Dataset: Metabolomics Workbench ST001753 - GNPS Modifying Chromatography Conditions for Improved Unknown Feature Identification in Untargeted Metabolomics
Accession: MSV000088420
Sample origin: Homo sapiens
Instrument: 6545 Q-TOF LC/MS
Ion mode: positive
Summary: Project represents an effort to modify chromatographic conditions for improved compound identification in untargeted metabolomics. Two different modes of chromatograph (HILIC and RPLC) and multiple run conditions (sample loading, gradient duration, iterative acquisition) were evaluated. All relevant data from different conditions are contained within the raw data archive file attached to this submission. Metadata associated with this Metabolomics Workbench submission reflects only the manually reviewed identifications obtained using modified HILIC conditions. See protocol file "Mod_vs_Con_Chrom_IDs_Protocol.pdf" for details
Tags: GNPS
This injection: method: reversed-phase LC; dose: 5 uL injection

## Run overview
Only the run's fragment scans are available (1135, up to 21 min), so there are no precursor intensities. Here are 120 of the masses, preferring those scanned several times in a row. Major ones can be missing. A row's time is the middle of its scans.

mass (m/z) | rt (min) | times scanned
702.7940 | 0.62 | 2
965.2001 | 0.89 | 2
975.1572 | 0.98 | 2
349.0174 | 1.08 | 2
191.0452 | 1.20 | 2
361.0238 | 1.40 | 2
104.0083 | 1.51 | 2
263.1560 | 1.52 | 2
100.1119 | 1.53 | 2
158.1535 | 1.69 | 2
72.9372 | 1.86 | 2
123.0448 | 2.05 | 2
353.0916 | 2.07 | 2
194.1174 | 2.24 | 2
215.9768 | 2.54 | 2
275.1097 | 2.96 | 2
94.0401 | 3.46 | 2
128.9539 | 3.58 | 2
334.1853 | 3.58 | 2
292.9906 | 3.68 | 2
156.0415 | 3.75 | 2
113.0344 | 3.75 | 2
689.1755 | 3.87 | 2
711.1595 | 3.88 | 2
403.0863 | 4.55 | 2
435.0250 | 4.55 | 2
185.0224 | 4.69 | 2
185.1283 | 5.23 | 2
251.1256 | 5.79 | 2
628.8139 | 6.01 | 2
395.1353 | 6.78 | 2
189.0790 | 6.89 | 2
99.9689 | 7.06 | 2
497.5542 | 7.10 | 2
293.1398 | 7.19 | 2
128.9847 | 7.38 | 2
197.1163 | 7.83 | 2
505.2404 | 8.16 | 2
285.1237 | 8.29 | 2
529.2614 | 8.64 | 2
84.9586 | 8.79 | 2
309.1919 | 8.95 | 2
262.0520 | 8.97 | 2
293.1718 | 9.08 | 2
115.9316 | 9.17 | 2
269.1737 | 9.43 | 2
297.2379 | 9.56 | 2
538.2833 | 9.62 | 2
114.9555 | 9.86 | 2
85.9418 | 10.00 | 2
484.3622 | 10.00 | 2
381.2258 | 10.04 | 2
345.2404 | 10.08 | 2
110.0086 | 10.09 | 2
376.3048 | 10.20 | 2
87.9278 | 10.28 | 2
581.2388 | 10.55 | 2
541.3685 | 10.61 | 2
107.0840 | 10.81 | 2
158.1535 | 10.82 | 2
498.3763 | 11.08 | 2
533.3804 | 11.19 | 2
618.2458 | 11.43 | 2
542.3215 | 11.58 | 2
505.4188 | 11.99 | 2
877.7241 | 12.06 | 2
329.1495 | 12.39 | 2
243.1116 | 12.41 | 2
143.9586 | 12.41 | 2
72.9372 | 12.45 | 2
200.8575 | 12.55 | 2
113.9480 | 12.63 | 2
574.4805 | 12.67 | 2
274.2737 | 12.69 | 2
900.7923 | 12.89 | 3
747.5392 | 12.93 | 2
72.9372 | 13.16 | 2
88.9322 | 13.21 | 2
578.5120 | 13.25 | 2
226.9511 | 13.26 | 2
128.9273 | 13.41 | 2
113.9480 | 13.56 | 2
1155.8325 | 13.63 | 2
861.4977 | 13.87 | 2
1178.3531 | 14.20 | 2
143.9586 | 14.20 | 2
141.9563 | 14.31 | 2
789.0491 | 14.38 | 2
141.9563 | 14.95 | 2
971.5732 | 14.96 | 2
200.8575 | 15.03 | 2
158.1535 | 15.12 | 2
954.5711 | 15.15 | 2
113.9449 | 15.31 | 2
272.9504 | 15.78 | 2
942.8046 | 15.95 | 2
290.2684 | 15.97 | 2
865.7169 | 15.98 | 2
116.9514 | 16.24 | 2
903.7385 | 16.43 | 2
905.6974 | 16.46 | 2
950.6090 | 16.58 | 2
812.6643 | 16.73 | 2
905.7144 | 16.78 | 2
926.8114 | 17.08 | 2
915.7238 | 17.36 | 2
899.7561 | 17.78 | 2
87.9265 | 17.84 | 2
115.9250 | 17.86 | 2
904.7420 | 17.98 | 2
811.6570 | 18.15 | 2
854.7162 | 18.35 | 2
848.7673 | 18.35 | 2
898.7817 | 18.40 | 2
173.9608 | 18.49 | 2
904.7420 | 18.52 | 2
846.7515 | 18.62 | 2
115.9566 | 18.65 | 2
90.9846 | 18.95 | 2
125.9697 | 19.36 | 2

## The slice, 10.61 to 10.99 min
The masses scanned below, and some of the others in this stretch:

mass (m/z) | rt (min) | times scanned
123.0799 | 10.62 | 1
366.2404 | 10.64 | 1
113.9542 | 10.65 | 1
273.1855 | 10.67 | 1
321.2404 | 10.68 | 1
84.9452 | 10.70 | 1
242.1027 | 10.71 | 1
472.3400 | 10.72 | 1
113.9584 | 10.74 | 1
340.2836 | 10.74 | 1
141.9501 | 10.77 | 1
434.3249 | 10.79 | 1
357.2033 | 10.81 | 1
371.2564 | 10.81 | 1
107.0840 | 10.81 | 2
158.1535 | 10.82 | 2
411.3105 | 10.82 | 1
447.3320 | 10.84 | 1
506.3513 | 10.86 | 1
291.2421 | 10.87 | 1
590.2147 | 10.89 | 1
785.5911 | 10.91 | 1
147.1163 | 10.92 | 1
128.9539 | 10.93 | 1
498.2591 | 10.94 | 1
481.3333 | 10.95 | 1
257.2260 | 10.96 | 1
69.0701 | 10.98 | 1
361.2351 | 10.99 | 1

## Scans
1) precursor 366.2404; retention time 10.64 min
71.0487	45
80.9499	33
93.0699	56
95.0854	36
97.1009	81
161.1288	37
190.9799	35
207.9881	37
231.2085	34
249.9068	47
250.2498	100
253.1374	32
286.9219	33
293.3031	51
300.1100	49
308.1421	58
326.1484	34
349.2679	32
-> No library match. No formula scored well. By mass alone: 97.1009 C7H13+, 95.0854 C7H11+, 93.0699 C7H9+.

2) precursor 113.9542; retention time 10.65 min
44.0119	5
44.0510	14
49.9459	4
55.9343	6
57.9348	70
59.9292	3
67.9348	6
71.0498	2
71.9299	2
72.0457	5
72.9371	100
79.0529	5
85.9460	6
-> Reads as inorganic or metal-containing ion. (p = 0.80)

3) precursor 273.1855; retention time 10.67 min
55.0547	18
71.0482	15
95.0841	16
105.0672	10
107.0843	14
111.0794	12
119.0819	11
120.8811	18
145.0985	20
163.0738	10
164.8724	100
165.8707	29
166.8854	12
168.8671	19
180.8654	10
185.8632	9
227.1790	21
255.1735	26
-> Best ion formula, uncertain: C18H25O2+. Some main peaks are unassigned, so the spectrum may be mixed.

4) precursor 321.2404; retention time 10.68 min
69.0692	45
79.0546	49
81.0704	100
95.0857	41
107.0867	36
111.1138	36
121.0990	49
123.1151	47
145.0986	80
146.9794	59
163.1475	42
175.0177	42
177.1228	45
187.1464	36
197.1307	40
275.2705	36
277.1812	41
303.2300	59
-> Best ion formula, uncertain: C20H33O3+.

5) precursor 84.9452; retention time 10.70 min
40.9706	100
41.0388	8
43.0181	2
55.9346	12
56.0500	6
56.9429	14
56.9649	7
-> Reads as inorganic or metal-containing ion. (p = 0.80)

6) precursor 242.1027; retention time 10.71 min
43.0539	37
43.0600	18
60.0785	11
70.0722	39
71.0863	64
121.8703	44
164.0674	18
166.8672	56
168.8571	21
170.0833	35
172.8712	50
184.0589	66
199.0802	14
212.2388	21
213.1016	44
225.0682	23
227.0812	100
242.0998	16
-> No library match. No formula scored well. By mass alone: 71.0863 C5H11+, 43.0539 C3H7+.

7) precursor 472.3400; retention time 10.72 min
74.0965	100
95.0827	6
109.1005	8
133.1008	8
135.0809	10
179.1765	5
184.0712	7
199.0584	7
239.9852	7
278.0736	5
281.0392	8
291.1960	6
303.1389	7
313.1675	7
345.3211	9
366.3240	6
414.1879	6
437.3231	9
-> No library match. No formula scored well. By mass alone: 135.0809 C9H11O+, 133.1008 C10H13+, 74.0965 C4H12N+.

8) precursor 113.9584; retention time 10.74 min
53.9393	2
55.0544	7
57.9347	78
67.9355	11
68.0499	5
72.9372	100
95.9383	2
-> Reads as inorganic or metal-containing ion. (p = 0.80)

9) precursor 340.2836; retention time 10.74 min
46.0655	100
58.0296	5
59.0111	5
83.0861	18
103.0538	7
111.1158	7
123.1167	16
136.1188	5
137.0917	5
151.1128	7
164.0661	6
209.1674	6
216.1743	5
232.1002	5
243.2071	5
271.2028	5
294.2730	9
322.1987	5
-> Best ion formula, uncertain: C20H38NO3+. (p = 0.82).
Possible structures for C20H34O3 [M+NH4]+ (probability): 0.14 Darutigenol, CC1(C(O)CO)C=C2CCC3C(C)(C)C(O)CCC3(C)C2CC1; 0.86 not listed

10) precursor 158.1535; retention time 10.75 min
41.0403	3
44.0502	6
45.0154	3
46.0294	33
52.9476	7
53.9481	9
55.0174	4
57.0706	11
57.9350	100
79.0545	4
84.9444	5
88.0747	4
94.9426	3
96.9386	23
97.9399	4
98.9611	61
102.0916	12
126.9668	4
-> Best ion formula, uncertain: C9H20NO+. This spectrum alone may not be enough to confirm it. Some main peaks are unassigned, so the spectrum may be mixed.

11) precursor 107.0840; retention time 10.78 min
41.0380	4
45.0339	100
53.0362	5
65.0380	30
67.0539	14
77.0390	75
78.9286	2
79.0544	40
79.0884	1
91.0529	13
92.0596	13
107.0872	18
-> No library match. No formula scored well. Mass differences fit C3H6 to 65.0380. By mass alone: 79.0544 C6H7+, 77.0390 C6H5+, 67.0539 C5H7+, 65.0380 C5H5+.

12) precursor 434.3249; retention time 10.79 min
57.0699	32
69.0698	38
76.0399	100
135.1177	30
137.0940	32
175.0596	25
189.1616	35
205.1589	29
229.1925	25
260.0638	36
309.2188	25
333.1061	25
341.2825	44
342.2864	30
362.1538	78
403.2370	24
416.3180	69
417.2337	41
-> [M+H]+ of C26H43NO4; a weak lead is Glycolithocholic acid, CC(CCC(=O)NCC(=O)O)C1CCC2C3CCC4CC(O)CCC4(C)C3CCC12C or something close to it. Some main peaks are unassigned, so the spectrum may be mixed.

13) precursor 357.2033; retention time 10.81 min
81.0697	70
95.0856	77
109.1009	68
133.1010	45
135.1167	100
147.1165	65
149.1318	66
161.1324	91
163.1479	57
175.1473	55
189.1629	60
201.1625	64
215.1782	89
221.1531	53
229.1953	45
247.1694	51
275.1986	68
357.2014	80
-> Likely formula C20H30O4 ([M+Na]+, ion C20H30NaO4+). (p = 0.77)

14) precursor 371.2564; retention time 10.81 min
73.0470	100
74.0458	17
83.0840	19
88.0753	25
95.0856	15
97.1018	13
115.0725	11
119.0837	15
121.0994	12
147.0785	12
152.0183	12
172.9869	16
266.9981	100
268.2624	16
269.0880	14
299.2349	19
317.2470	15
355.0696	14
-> Best ion formula, uncertain: C24H35O3+. This spectrum alone may not be enough to confirm it. Some main peaks are unassigned, so the spectrum may be mixed.

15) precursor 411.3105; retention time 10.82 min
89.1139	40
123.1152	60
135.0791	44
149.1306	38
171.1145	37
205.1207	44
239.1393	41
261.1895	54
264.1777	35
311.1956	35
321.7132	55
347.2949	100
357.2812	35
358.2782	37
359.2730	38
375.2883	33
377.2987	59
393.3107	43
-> Best ion formula, uncertain: C24H43O5+. Some main peaks are unassigned, so the spectrum may be mixed.

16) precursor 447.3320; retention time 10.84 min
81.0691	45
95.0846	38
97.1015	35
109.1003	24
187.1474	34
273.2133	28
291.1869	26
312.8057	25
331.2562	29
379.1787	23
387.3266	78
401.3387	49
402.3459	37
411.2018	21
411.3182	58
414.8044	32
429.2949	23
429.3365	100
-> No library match. No formula scored well. By mass alone: 97.1015 C7H13+.

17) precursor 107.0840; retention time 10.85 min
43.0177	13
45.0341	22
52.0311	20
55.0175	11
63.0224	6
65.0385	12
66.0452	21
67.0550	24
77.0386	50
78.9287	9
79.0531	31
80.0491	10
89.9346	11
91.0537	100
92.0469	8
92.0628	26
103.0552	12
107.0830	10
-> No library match. No formula scored well. Mass differences fit C2H4 to 79.0531. By mass alone: 91.0537 C7H7+, 77.0386 C6H5+, 65.0385 C5H5+, 63.0224 C5H3+, 45.0341 C2H5O+.

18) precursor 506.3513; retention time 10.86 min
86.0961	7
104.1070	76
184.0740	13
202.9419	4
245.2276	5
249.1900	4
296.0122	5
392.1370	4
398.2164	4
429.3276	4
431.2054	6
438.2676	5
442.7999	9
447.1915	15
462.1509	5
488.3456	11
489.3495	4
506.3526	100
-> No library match. No formula scored well. By mass alone: 104.1070 C5H14NO+, 86.0961 C5H12N+.

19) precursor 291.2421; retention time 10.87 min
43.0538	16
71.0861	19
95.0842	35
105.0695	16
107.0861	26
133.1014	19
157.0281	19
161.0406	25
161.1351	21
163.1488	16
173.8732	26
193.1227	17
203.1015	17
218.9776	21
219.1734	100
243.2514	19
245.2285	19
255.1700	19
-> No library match. Formula candidates: C18H31N2O+ 0.24. By mass alone: 133.1014 C10H13+, 107.0861 C8H11+, 105.0695 C8H9+, 71.0861 C5H11+, 43.0538 C3H7+.

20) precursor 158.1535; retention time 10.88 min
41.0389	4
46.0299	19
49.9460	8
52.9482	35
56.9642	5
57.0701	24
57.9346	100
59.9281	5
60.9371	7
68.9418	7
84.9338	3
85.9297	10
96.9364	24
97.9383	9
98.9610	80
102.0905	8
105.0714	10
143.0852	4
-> Best ion formula, uncertain: C9H20NO+. This spectrum alone may not be enough to confirm it. Some main peaks are unassigned, so the spectrum may be mixed.

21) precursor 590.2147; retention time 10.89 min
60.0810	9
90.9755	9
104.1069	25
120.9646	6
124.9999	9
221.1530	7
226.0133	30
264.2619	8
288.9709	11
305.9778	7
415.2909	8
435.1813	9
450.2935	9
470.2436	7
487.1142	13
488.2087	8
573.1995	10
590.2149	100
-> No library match. No formula scored well. By mass alone: 104.1069 C5H14NO+, 60.0810 C3H10N+.

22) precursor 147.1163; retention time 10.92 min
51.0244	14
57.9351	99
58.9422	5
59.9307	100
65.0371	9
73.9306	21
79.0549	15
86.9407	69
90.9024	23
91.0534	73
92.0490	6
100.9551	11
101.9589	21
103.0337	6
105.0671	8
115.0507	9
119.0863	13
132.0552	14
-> Best ion formula, uncertain: C11H15+. Some main peaks are unassigned, so the spectrum may be mixed.

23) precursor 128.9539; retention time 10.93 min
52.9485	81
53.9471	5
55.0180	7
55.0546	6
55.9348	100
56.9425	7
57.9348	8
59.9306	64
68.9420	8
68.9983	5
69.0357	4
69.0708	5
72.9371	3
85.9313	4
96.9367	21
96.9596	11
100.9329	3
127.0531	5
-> Reads as inorganic or metal-containing ion. (p = 0.80)

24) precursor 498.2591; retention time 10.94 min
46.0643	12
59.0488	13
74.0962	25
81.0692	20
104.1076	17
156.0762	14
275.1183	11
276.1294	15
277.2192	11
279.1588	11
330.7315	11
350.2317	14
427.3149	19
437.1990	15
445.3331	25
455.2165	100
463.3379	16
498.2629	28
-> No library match. No formula scored well. By mass alone: 104.1076 C5H14NO+, 74.0962 C4H12N+, 59.0488 C3H7O+, 46.0643 C2H8N+.

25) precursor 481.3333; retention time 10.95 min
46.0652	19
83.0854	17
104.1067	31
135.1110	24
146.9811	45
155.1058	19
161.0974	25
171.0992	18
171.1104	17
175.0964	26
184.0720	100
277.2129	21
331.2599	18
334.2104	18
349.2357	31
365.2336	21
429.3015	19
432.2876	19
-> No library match. No formula scored well. By mass alone: 104.1067 C5H14NO+, 83.0854 C6H11+, 46.0652 C2H8N+.

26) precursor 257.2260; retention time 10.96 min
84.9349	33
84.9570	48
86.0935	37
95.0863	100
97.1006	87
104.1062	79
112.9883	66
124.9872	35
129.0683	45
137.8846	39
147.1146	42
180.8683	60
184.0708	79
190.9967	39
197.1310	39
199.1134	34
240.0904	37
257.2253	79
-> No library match. No formula scored well. By mass alone: 97.1006 C7H13+, 95.0863 C7H11+.

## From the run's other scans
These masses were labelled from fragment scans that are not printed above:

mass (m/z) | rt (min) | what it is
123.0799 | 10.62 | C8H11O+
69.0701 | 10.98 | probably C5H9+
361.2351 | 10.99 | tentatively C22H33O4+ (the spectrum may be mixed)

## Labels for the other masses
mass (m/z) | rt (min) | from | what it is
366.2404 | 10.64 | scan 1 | not assigned
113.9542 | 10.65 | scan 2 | probably an inorganic or metal-containing ion
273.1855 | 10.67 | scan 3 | tentatively C18H25O2+ (the spectrum may be mixed)
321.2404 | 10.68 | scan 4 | tentatively C20H33O3+
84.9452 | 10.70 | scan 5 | probably an inorganic or metal-containing ion
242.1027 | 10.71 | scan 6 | not assigned
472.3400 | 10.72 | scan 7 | not assigned
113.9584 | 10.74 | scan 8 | probably an inorganic or metal-containing ion
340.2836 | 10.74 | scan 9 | tentatively C20H38NO3+
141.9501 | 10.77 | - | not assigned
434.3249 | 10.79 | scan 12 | tentatively Glycolithocholic acid or an isomer, C26H43NO4 [M+H]+ (the spectrum may be mixed)
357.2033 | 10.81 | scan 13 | probably C20H30O4 [M+Na]+
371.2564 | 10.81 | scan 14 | tentatively C24H35O3+ (the spectrum may be mixed)
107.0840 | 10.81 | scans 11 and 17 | not assigned
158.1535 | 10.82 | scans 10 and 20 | tentatively C9H20NO+ (the spectrum may be mixed)
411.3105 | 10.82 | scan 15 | tentatively C24H43O5+ (the spectrum may be mixed)
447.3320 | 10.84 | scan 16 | not assigned
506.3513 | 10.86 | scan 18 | not assigned
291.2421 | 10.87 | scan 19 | not assigned
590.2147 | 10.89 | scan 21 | not assigned
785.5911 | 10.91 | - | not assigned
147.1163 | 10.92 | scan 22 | tentatively C11H15+ (the spectrum may be mixed)
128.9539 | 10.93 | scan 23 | probably an inorganic or metal-containing ion
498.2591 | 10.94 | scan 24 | not assigned
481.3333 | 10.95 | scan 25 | not assigned
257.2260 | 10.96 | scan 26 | not assigned